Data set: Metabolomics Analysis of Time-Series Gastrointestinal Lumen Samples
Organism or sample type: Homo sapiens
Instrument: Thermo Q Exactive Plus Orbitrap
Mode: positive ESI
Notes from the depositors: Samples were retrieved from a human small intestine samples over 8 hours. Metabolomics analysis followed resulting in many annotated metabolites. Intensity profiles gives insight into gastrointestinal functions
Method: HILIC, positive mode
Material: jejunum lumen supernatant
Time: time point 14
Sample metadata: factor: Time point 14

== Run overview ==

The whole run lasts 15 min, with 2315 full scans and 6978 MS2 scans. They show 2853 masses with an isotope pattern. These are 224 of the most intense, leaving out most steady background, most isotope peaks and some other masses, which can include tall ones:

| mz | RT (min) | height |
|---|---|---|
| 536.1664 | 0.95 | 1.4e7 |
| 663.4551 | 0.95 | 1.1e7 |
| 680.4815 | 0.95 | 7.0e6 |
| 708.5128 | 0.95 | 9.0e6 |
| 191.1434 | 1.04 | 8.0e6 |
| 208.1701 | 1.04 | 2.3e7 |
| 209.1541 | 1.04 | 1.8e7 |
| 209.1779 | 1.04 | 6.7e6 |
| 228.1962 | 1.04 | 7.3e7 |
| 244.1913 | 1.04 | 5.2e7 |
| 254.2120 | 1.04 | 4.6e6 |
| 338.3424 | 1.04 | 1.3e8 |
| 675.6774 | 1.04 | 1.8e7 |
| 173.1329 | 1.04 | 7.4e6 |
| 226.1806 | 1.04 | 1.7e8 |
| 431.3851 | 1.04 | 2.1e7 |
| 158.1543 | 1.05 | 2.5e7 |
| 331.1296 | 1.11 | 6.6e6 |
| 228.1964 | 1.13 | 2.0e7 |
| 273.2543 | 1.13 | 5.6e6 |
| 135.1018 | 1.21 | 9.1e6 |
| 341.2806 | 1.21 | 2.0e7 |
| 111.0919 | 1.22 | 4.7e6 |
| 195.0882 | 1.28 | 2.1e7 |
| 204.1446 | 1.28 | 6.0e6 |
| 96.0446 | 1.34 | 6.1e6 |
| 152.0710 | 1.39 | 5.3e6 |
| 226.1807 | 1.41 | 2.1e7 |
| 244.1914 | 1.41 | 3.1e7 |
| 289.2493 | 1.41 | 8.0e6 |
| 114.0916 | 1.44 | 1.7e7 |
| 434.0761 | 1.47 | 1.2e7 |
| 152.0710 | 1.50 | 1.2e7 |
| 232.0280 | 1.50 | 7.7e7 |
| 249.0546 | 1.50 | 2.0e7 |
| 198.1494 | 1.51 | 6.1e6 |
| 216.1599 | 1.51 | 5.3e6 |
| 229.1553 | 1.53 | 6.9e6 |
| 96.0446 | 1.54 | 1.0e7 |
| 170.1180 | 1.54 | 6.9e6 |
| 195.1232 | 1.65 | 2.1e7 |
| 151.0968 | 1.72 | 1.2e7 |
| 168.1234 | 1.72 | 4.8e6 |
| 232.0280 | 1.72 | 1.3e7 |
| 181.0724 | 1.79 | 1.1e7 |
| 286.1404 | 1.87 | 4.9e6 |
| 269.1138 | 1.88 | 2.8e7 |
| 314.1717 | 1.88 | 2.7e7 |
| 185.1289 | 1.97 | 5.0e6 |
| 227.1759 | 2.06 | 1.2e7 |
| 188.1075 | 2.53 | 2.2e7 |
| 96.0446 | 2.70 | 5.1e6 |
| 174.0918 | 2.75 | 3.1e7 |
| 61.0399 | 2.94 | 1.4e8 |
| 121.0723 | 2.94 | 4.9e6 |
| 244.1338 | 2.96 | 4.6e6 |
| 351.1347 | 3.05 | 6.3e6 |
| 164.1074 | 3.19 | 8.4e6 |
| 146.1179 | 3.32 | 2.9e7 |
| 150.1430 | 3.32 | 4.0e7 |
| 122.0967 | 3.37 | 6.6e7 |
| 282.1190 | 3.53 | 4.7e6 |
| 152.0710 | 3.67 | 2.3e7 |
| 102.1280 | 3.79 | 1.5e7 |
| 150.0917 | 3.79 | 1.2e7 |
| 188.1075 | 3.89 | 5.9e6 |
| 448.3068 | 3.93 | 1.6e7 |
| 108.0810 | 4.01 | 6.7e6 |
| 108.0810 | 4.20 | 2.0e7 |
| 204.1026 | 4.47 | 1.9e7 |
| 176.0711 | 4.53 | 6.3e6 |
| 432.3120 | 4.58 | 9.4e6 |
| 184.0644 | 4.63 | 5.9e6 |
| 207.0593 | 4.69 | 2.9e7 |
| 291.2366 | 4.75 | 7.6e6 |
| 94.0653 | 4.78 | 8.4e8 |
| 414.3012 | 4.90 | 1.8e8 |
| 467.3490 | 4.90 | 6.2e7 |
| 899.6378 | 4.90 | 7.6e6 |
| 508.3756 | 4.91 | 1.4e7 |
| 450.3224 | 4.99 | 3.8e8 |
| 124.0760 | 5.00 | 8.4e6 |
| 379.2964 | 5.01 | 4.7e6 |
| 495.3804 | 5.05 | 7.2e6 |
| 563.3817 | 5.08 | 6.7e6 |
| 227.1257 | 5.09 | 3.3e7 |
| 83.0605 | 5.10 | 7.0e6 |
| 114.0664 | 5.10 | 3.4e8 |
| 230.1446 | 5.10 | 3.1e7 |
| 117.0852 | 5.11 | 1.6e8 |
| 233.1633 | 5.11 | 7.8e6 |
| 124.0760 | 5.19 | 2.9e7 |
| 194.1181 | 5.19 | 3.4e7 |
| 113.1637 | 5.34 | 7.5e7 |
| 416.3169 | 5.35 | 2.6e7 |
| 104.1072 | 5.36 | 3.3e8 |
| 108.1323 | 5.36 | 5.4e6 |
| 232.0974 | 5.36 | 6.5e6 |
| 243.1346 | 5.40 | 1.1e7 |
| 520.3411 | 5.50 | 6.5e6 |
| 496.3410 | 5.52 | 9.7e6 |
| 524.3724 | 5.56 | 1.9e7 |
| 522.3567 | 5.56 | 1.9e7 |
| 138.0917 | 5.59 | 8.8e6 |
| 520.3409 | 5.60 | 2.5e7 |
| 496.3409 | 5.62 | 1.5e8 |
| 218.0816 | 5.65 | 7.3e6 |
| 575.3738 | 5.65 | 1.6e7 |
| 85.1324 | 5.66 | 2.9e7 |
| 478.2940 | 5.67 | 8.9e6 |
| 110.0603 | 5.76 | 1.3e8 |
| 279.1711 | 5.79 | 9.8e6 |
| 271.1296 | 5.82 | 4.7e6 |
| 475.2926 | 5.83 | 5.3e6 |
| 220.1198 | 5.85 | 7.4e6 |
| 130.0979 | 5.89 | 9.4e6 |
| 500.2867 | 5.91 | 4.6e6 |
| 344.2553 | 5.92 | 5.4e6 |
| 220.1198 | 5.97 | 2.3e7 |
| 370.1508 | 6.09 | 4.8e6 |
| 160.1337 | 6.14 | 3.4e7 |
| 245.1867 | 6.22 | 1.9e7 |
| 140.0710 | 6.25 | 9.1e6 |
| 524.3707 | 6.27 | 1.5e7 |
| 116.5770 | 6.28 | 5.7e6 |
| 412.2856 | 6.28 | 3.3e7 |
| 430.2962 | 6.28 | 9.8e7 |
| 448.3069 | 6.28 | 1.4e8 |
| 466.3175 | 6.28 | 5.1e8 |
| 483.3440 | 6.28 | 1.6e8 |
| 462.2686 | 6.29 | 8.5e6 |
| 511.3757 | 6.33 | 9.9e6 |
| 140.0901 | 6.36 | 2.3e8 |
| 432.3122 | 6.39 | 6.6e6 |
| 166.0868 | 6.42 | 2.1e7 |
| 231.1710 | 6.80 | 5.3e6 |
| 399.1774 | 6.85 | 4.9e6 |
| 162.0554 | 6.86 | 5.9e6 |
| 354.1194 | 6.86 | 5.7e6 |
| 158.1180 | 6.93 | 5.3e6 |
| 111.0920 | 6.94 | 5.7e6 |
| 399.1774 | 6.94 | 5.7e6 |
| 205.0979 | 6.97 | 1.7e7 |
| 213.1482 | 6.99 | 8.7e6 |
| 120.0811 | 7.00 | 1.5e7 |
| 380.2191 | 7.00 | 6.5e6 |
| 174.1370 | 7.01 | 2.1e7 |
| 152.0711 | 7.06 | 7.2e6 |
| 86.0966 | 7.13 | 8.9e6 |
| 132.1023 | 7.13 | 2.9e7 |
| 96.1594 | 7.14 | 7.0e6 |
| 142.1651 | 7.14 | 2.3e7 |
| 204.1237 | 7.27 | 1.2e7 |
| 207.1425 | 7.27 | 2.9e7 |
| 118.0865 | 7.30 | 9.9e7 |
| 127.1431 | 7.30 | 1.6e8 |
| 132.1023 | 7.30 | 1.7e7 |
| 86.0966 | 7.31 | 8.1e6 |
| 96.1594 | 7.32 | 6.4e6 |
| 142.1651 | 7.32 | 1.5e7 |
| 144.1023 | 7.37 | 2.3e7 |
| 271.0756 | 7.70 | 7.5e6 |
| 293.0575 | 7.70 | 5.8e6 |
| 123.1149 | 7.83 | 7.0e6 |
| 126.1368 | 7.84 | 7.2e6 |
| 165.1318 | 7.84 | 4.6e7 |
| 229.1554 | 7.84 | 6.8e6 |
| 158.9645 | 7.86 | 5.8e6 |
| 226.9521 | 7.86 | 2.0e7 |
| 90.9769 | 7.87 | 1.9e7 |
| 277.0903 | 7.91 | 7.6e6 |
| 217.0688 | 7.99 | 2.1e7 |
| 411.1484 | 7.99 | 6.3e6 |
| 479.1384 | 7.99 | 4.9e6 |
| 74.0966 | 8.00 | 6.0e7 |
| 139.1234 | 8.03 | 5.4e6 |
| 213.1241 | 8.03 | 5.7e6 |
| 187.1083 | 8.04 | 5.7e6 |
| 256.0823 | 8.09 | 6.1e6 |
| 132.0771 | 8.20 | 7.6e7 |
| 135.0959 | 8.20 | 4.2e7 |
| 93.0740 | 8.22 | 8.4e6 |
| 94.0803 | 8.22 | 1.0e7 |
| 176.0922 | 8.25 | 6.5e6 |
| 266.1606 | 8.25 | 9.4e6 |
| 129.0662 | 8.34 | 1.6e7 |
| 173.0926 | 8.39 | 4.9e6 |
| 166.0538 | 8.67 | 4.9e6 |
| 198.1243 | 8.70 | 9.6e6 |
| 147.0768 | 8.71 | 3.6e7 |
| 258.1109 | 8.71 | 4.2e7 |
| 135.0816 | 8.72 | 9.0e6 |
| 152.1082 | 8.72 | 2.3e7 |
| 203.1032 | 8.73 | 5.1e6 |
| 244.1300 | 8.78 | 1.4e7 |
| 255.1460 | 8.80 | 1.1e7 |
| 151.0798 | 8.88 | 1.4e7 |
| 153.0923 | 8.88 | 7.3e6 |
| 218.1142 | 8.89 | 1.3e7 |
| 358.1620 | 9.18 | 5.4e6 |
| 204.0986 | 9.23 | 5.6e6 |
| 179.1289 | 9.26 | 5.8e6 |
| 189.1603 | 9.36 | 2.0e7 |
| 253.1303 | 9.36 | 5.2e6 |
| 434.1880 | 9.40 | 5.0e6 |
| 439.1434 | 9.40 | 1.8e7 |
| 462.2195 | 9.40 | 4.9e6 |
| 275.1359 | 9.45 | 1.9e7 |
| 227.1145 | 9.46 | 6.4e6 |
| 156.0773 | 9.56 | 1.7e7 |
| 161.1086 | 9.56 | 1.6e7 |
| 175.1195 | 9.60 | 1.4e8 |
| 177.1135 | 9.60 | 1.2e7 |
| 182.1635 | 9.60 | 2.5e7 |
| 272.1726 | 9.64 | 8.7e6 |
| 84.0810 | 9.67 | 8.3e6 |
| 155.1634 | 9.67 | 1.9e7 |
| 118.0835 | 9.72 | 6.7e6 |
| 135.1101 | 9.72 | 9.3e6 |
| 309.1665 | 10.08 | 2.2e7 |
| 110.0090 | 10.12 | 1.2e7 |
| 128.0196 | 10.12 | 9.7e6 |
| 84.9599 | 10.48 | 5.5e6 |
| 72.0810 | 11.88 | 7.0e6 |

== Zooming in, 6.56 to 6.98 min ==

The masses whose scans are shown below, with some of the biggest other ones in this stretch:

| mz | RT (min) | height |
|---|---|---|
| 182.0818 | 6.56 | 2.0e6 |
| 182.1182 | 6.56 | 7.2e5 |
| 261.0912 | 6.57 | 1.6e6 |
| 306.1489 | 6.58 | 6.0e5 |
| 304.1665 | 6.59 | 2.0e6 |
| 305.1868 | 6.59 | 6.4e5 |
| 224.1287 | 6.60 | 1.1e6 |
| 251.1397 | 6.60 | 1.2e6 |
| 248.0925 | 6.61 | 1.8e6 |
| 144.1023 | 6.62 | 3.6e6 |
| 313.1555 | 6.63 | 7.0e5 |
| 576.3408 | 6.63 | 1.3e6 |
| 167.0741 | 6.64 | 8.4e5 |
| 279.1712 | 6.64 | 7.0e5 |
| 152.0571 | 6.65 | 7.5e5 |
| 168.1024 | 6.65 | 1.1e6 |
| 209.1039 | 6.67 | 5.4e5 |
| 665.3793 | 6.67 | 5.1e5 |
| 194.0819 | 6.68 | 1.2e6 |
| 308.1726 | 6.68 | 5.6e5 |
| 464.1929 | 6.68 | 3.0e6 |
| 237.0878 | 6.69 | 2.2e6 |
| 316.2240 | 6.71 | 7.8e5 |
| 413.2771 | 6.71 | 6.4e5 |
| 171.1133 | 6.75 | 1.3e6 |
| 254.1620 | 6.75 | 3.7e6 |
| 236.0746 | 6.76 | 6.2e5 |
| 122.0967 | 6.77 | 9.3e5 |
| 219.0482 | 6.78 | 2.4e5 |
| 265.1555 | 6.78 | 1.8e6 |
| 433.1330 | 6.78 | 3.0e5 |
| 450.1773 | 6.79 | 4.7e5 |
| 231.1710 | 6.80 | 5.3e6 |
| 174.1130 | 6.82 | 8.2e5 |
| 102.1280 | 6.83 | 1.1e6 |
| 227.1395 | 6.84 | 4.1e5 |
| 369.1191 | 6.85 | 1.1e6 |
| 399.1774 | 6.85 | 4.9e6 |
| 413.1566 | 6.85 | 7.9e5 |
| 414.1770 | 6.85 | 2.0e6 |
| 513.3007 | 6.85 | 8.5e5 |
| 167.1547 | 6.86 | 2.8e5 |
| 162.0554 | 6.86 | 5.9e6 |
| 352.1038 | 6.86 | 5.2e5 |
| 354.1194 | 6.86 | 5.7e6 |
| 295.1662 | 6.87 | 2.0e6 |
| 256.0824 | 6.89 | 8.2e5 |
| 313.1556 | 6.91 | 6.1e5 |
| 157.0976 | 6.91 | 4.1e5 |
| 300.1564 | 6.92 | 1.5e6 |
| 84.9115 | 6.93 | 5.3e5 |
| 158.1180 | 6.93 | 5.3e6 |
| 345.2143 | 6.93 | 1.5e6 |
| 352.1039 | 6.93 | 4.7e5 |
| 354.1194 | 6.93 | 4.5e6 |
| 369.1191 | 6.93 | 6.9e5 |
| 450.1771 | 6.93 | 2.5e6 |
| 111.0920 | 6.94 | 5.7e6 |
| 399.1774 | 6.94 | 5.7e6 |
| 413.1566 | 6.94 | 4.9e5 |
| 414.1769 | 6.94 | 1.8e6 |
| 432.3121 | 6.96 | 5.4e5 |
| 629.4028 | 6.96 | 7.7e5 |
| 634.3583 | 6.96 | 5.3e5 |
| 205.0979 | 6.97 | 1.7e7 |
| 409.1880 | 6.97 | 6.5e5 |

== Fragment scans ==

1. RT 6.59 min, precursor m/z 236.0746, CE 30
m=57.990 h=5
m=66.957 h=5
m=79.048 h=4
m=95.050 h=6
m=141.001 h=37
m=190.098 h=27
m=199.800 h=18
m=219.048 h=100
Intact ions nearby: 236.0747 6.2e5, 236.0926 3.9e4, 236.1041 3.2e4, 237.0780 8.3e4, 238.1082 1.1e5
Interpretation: [M+NH4]+ of C12H10O2S: Diphenylsulfone, O=S(=O)(c1ccccc1)c1ccccc1. Likely class: Benzene and substituted derivatives.
Possible structures for C12H10O2S [M+NH4]+ (probability):
  Diphenylsulfone, O=S(=O)(c1ccccc1)c1ccccc1: 92%
  other: 8%
Fragment ions:
  95.050 C6H7O+ loss of C6H7NOS
  141.001 C6H5O2S+ loss of C6H9N
  219.048 C12H11O2S+ loss of NH3

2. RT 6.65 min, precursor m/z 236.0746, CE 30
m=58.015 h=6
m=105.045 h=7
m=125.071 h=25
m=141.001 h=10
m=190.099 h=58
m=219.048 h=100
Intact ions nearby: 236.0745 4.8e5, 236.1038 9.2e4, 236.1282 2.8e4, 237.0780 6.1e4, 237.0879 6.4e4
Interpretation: The ion is C12H14NO2S+.
Fragment ions:
  141.001 C6H5O2S+ loss of C6H9N
  190.099 C12H14O2+•
  219.048 C12H11O2S+ loss of NH3

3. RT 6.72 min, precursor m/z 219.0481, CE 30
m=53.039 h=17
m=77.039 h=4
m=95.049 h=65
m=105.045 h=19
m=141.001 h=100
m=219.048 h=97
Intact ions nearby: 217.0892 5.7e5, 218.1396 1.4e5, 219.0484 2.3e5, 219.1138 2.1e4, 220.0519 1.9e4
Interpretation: Ion C12H11O2S+, likely [M+H]+ of C12H10O2S; structure open. Likely class: Benzene and substituted derivatives.
Possible structures for C12H10O2S [M+H]+ (probability):
  Diphenylsulfone, O=S(=O)(c1ccccc1)c1ccccc1: 45%
  other: 55%
Fragment ions:
  53.039 C4H5+ loss of C8H6O2S
  95.049 C6H7O+ loss of C6H4OS
  141.001 C6H5O2S+ loss of C6H6
  219.048 C12H11O2S+ (precursor)

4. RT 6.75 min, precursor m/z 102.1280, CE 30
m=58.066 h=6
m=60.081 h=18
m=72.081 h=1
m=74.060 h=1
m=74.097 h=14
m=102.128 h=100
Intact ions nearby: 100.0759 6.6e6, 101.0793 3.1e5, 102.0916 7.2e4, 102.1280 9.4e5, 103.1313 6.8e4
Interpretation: The ion is C6H16N+. Likely class: Organonitrogen compounds.
Fragment ions:
  58.066 C3H8N+ loss of C3H8
  60.081 C3H10N+ loss of C3H6
  72.081 C4H10N+ loss of C2H6
  74.097 C4H12N+ loss of C2H4
  102.128 C6H16N+ (precursor)

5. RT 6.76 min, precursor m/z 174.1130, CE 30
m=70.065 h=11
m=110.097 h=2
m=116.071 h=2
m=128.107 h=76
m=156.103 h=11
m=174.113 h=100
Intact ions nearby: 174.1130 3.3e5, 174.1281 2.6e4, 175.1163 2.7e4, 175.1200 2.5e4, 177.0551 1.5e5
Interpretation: Ion C8H16NO3+, likely [M+H]+ of C8H15NO3; structure open. Likely class: Carboxylic acids and derivatives.
Possible structures for C8H15NO3 [M+H]+ (probability):
  3-methyl-2-(2-oxopropylamino)butanoic acid, CC(=O)CNC(C(=O)O)C(C)C: 44%
  2,6,6-trimethylmorpholine-3-carboxylic acid, CC1OC(C)(C)CNC1C(=O)O: 7%
  CC(C=O)NC(C(=O)O)C(C)C: 5%
  other: 44%
Fragment ions:
  70.065 C4H8N+ loss of C4H8O3
  128.107 C7H14NO+ loss of CH2O2
  156.103 C8H14NO2+ loss of H2O
  174.113 C8H16NO3+ (precursor)

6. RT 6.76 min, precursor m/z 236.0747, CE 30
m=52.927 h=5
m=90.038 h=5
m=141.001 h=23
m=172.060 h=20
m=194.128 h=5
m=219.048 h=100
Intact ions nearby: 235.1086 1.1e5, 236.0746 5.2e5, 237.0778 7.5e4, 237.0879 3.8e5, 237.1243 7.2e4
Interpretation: [M+NH4]+ of C12H10O2S: Diphenylsulfone, O=S(=O)(c1ccccc1)c1ccccc1.
Possible structures for C12H10O2S [M+NH4]+ (probability):
  Diphenylsulfone, O=S(=O)(c1ccccc1)c1ccccc1: 95%
  other: 5%
Fragment ions:
  141.001 C6H5O2S+ loss of C6H9N
  219.048 C12H11O2S+ loss of NH3

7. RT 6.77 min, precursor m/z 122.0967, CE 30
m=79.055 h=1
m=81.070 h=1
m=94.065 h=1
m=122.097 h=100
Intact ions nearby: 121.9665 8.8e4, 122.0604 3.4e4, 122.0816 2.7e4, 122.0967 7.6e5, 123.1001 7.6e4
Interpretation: The ion is C8H12N+.
Fragment ions:
  79.055 C6H7+ loss of C2H5N
  81.070 C6H9+ loss of C2H3N
  94.065 C6H8N+ loss of C2H4
  122.097 C8H12N+ (precursor)

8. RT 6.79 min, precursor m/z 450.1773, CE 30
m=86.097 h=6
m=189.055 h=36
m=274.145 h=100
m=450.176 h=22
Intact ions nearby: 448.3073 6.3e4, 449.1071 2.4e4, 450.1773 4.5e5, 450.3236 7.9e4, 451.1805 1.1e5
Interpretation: The ion is C22H28NO9+. Likely class: Organooxygen compounds.
Fragment ions:
  86.097 C5H12N+
  189.055 C11H9O3+
  274.145 C16H20NO3+ loss of C6H8O6
  450.176 C22H28NO9+ (precursor)

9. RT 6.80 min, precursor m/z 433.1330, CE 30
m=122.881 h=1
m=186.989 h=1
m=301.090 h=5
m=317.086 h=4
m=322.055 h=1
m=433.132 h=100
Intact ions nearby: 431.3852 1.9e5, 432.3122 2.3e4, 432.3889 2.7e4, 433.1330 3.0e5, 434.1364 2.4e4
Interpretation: Best ion formula, uncertain: C16H26NaO12+.
Fragment ions:
  301.090 C11H18NaO8+ loss of C5H8O4
  322.055 C11H14O11+•
  433.132 C16H26NaO12+ (precursor)

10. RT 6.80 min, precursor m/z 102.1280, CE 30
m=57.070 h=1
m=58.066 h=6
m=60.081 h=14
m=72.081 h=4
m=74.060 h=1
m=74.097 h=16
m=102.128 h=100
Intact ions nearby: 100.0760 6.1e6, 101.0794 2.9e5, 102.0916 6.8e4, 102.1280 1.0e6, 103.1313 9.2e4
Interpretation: The ion is C6H16N+. Likely class: Organonitrogen compounds.
Fragment ions:
  57.070 C4H9+ loss of C2H7N
  58.066 C3H8N+ loss of C3H8
  60.081 C3H10N+ loss of C3H6
  72.081 C4H10N+ loss of C2H6
  74.097 C4H12N+ loss of C2H4
  102.128 C6H16N+ (precursor)

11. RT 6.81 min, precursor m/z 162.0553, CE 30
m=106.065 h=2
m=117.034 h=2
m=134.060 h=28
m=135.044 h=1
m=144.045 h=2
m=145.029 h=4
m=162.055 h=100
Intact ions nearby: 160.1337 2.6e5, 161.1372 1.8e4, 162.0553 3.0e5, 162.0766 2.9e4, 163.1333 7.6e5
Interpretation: The ion is C9H8NO2+.
Fragment ions:
  106.065 C7H8N+ loss of C2O2
  117.034 C8H5O+ loss of CH3NO
  134.060 C8H8NO+ loss of CO
  144.045 C9H6NO+ loss of H2O
  145.029 C9H5O2+ loss of NH3
  162.055 C9H8NO2+ (precursor)

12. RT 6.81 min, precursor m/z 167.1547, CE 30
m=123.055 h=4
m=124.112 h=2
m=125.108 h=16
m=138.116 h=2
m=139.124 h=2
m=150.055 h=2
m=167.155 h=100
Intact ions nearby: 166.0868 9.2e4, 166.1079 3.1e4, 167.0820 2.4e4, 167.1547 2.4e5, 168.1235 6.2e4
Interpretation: The ion is C10H19N2+.
Fragment ions:
  124.112 C8H14N+ loss of C2H5N
  125.108 C7H13N2+ loss of C3H6
  139.124 C8H15N2+ loss of C2H4
  167.155 C10H19N2+ (precursor)

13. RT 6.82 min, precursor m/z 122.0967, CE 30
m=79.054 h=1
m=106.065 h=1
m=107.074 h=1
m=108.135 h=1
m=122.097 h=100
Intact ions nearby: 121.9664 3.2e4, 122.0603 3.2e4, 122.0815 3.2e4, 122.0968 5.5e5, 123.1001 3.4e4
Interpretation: Ion C8H12N+, likely [M+H]+ of C8H11N; structure open. Likely class: Benzene and substituted derivatives.
Fragment ions:
  79.054 C6H7+ loss of C2H5N
  106.065 C7H8N+ loss of CH4
  107.074 C7H9N+•
  122.097 C8H12N+ (precursor)

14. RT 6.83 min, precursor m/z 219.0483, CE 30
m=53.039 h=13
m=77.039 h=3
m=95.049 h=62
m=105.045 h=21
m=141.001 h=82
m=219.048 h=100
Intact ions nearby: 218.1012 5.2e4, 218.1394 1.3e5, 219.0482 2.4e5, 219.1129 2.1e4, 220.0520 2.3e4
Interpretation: The ion is C12H11O2S+. Likely class: Benzene and substituted derivatives.
Fragment ions:
  53.039 C4H5+ loss of C8H6O2S
  95.049 C6H7O+ loss of C6H4OS
  141.001 C6H5O2S+ loss of C6H6
  219.048 C12H11O2S+ (precursor)

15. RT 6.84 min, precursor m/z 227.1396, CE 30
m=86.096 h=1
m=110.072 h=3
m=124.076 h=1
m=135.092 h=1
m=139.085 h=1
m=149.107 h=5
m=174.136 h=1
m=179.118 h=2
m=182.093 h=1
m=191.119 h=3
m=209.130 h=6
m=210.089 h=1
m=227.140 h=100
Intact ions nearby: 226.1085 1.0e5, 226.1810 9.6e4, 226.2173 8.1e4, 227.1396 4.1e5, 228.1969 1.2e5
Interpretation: Best ion formula, uncertain: C11H19N2O3+.
Fragment ions:
  86.096 C5H12N+ loss of C6H7NO3
  124.076 C7H10NO+ loss of C4H9NO2
  135.092 C8H11N2+ loss of C3H8O3
  149.107 C9H13N2+ loss of C2H6O3
  179.118 C10H15N2O+ loss of CH4O2
  182.093 C10H14O3+•
  191.119 C11H15N2O+ loss of 2 H2O
  209.130 C11H17N2O2+ loss of H2O
  227.140 C11H19N2O3+ (precursor)

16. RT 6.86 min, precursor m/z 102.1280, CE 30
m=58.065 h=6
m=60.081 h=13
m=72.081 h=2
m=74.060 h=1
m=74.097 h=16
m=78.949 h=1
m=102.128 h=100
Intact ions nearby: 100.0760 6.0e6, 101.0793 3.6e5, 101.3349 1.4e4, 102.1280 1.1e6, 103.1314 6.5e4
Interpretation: The ion is C6H16N+.
Fragment ions:
  58.065 C3H8N+ loss of C3H8
  60.081 C3H10N+ loss of C3H6
  72.081 C4H10N+ loss of C2H6
  74.097 C4H12N+ loss of C2H4
  102.128 C6H16N+ (precursor)

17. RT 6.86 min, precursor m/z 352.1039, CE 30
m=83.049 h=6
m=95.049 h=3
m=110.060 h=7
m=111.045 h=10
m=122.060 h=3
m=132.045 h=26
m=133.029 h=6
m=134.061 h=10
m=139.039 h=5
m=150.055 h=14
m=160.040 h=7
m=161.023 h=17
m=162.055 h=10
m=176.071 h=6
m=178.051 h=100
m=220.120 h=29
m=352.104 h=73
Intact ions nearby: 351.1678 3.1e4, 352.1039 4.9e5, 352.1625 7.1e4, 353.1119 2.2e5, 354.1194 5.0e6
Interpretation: Best ion formula, uncertain: C16H18NO8+.
Fragment ions:
  83.049 C5H7O+
  110.060 C6H8NO+
  111.045 C6H7O2+
  132.045 C8H6NO+
  133.029 C8H5O2+
  134.061 C8H8NO+
  139.039 C7H7O3+
  150.055 C8H8NO2+
  160.040 C9H6NO2+ loss of C7H12O6
  161.023 C9H5O3+ loss of C7H13NO5
  162.055 C9H8NO2+ loss of C7H10O6
  176.071 C10H10NO2+ loss of C6H8O6
  178.051 C9H8NO3+ loss of C7H10O5
  352.104 C16H18NO8+ (precursor)

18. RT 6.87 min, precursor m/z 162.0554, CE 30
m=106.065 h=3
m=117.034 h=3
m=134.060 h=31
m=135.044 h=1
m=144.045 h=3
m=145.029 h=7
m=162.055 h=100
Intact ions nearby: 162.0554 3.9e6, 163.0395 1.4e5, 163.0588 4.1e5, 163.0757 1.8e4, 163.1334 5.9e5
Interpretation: The ion is C9H8NO2+. Possibly formed in the source.
Fragment ions:
  106.065 C7H8N+ loss of C2O2
  117.034 C8H5O+ loss of CH3NO
  134.060 C8H8NO+ loss of CO
  144.045 C9H6NO+ loss of H2O
  145.029 C9H5O2+ loss of NH3
  162.055 C9H8NO2+ (precursor)

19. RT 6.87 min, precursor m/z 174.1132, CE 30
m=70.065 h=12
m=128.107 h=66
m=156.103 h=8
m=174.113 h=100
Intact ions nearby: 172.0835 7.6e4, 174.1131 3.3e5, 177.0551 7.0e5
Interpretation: Ion C8H16NO3+, likely [M+H]+ of C8H15NO3; structure open. Likely class: Carboxylic acids and derivatives.
Possible structures for C8H15NO3 [M+H]+ (probability):
  1-(1-hydroxypropan-2-yl)pyrrolidine-2-carboxylic acid, CC(CO)N1CCCC1C(=O)O: 26%
  other: 74%
Fragment ions:
  70.065 C4H8N+ loss of C4H8O3
  128.107 C7H14NO+ loss of CH2O2
  156.103 C8H14NO2+ loss of H2O
  174.113 C8H16NO3+ (precursor)

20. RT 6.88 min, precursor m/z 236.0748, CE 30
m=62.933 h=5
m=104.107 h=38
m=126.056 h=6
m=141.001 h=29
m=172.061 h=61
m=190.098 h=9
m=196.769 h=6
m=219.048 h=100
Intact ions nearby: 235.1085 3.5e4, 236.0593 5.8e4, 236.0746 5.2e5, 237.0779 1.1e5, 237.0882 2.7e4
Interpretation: [M+NH4]+ of C12H10O2S: Diphenylsulfone, O=S(=O)(c1ccccc1)c1ccccc1.
Possible structures for C12H10O2S [M+NH4]+ (probability):
  Diphenylsulfone, O=S(=O)(c1ccccc1)c1ccccc1: 94%
  other: 6%
Fragment ions:
  141.001 C6H5O2S+ loss of C6H9N
  219.048 C12H11O2S+ loss of NH3

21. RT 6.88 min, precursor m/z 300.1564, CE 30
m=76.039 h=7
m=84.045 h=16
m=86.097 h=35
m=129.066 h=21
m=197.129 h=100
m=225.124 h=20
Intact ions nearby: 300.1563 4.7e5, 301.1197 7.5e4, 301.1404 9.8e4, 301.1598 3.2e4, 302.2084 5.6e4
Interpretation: The ion is C13H22N3O5+.
Fragment ions:
  76.039 C2H6NO2+
  84.045 C4H6NO+
  86.097 C5H12N+
  129.066 C5H9N2O2+ loss of C8H13NO3
  197.129 C10H17N2O2+ loss of C3H5NO3
  225.124 C11H17N2O3+ loss of C2H5NO2

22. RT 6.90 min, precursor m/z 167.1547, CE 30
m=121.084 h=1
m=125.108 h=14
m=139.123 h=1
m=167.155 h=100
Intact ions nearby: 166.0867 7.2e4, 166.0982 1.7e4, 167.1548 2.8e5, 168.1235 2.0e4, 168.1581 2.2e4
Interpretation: The ion is C10H19N2+.
Fragment ions:
  125.108 C7H13N2+ loss of C3H6
  139.123 C8H15N2+ loss of C2H4
  167.155 C10H19N2+ (precursor)

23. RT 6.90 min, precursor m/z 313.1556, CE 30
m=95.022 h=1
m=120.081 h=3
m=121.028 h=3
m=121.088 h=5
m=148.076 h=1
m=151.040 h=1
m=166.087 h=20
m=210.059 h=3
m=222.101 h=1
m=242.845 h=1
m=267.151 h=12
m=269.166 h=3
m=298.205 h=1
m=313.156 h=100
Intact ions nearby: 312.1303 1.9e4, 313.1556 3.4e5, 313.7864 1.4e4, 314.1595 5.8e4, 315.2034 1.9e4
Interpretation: Ion C18H21N2O3+, likely [M+H]+ of C18H20N2O3; structure open. Likely class: Carboxylic acids and derivatives.
Fragment ions:
  120.081 C8H10N+ loss of C10H11NO3
  121.028 C7H5O2+ loss of C11H16N2O
  121.088 C8H11N+•
  151.040 C8H7O3+ loss of C10H14N2
  166.087 C9H12NO2+ loss of C9H9NO
  267.151 C17H19N2O+ loss of CH2O2
  269.166 C17H21N2O+ loss of CO2
  313.156 C18H21N2O3+ (precursor)

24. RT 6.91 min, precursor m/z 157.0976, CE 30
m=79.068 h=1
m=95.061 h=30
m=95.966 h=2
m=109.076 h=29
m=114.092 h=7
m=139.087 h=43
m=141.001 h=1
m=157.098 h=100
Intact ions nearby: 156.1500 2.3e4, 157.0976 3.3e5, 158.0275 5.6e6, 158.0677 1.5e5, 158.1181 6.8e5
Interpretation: Ion C7H13N2O2+, likely [M+H]+ of C7H12N2O2; structure open.
Possible structures for C7H12N2O2 [M+H]+ (probability):
  Cn1cncc1CC(O)CO (in silico): 12%
  Cc1[nH]cnc1CC(O)CO (in silico): 3%
  Cn1cnc(CC(O)CO)c1 (in silico): 3%
  other: 82%
Fragment ions:
  95.061 C5H7N2+ loss of C2H6O2
  109.076 C6H9N2+ loss of CH4O2
  114.092 C6H12NO+ loss of HNCO
  139.087 C7H11N2O+ loss of H2O
  157.098 C7H13N2O2+ (precursor)

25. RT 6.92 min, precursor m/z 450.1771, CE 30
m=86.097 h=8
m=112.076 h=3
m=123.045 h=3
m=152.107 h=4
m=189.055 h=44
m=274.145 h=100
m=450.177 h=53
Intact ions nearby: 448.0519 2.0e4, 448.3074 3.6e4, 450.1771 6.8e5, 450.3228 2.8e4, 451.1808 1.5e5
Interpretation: The ion is C22H28NO9+.
Fragment ions:
  86.097 C5H12N+
  189.055 C11H9O3+
  274.145 C16H20NO3+ loss of C6H8O6
  450.177 C22H28NO9+ (precursor)

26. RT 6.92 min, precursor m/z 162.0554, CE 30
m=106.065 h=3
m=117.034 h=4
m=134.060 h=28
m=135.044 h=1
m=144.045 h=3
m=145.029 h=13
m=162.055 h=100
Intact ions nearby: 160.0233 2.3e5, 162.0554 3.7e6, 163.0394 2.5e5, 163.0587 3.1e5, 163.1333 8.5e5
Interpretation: The ion is C9H8NO2+. Possibly formed in the source.
Fragment ions:
  106.065 C7H8N+ loss of C2O2
  117.034 C8H5O+ loss of CH3NO
  134.060 C8H8NO+ loss of CO
  135.044 C8H7O2+ loss of HCN
  144.045 C9H6NO+ loss of H2O
  145.029 C9H5O2+ loss of NH3
  162.055 C9H8NO2+ (precursor)

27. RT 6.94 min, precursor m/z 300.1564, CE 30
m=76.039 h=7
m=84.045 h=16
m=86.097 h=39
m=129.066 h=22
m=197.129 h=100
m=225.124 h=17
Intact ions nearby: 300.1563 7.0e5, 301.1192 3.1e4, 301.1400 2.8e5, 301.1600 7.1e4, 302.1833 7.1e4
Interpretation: The ion is C13H22N3O5+.
Fragment ions:
  76.039 C2H6NO2+
  84.045 C4H6NO+
  86.097 C5H12N+
  129.066 C5H9N2O2+ loss of C8H13NO3
  197.129 C10H17N2O2+ loss of C3H5NO3
  225.124 C11H17N2O3+ loss of C2H5NO2

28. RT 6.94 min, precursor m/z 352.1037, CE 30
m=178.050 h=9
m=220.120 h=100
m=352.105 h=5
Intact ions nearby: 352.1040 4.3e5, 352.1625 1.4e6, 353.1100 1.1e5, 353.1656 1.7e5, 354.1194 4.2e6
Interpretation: Best ion formula, uncertain: C16H18NO8+. A better scan would help confirm this. Some main peaks are unassigned, so the spectrum may be mixed. The spectrum may be mixed.

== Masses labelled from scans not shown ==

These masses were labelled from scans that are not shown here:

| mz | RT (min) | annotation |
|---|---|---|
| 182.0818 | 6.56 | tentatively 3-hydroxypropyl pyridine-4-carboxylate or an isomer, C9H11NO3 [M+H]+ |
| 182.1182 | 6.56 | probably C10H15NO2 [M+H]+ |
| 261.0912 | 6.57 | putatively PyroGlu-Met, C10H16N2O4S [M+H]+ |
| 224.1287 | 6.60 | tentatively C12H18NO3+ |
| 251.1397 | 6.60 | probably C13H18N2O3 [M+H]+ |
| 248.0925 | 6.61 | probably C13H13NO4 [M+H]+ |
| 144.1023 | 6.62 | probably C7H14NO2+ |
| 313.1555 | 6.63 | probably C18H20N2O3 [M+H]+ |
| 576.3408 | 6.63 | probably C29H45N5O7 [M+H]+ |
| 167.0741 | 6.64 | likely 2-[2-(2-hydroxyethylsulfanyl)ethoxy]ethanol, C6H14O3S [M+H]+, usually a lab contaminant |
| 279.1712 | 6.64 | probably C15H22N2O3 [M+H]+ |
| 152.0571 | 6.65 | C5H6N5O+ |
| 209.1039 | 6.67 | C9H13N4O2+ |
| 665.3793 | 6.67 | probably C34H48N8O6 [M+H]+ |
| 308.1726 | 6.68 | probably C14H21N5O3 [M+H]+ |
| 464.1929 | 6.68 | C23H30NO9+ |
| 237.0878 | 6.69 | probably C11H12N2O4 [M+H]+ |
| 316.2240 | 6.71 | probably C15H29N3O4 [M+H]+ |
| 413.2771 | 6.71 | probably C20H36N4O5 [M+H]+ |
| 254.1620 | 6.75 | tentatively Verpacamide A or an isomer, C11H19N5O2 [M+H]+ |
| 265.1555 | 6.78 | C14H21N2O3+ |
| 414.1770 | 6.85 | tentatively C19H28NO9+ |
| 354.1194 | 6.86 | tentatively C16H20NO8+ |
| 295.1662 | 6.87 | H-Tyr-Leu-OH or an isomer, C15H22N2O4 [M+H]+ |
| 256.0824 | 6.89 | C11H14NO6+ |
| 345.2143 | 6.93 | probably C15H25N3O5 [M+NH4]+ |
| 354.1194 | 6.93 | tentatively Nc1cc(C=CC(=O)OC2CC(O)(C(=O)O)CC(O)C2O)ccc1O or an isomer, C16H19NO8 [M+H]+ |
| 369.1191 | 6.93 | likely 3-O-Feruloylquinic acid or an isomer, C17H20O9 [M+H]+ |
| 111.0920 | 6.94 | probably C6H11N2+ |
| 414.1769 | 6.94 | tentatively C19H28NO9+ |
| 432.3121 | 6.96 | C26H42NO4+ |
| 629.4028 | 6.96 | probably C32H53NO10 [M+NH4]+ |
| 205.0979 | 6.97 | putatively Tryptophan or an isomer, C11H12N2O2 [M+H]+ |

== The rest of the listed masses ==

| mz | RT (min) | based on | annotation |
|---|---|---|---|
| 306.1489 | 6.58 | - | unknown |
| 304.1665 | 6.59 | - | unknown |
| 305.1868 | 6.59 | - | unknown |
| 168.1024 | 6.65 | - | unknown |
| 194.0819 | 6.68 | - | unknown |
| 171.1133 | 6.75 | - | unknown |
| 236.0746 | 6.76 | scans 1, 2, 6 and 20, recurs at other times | Diphenylsulfone, C12H10O2S [M+NH4]+, usually a lab contaminant (perhaps background, or a peak's tail) |
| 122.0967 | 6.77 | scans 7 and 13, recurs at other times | probably C8H11N [M+H]+ (perhaps background, or a peak's tail) |
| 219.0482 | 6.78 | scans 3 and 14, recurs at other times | probably C12H10O2S [M+H]+ (perhaps background, or a peak's tail) |
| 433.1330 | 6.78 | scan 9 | tentatively C16H26NaO12+ |
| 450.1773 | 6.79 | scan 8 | C22H28NO9+ |
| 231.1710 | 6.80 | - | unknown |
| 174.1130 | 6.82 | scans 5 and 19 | probably C8H15NO3 [M+H]+ |
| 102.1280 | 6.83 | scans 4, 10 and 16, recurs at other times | C6H16N+ (perhaps background, or a peak's tail) |
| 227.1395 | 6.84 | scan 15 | tentatively C11H19N2O3+ |
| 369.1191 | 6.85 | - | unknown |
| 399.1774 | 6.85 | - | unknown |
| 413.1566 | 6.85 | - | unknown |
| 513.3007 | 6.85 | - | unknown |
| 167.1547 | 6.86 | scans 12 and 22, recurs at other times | C10H19N2+ (perhaps background, or a peak's tail) |
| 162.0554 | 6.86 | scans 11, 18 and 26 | C9H8NO2+ |
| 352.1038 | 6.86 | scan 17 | tentatively C16H18NO8+ |
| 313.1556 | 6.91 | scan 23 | probably C18H20N2O3 [M+H]+ |
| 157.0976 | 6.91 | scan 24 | probably C7H12N2O2 [M+H]+ |
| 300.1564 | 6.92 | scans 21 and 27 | C13H22N3O5+ |
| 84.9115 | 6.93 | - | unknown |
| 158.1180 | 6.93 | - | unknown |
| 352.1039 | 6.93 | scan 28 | tentatively C16H18NO8+ (the spectrum may be mixed) |
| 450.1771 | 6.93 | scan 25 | C22H28NO9+ |
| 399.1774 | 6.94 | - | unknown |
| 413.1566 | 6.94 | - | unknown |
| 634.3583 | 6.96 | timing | probably [M+Na]+ of the molecule that gives 629.4028 (C32H53NO10) |
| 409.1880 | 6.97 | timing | probably [2M+H]+ of the molecule that gives 205.0979 (putatively Tryptophan or an isomer) |

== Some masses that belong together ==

- At 6.96 min, 2 masses probably come from one molecule, C32H53NO10: 629.4028 [M+NH4]+ and 634.3583 [M+Na]+.
- At 6.97 min, 2 masses probably come from one molecule, putatively Tryptophan or an isomer (C11H12N2O2): 205.0979 [M+H]+ and 409.1880 [2M+H]+.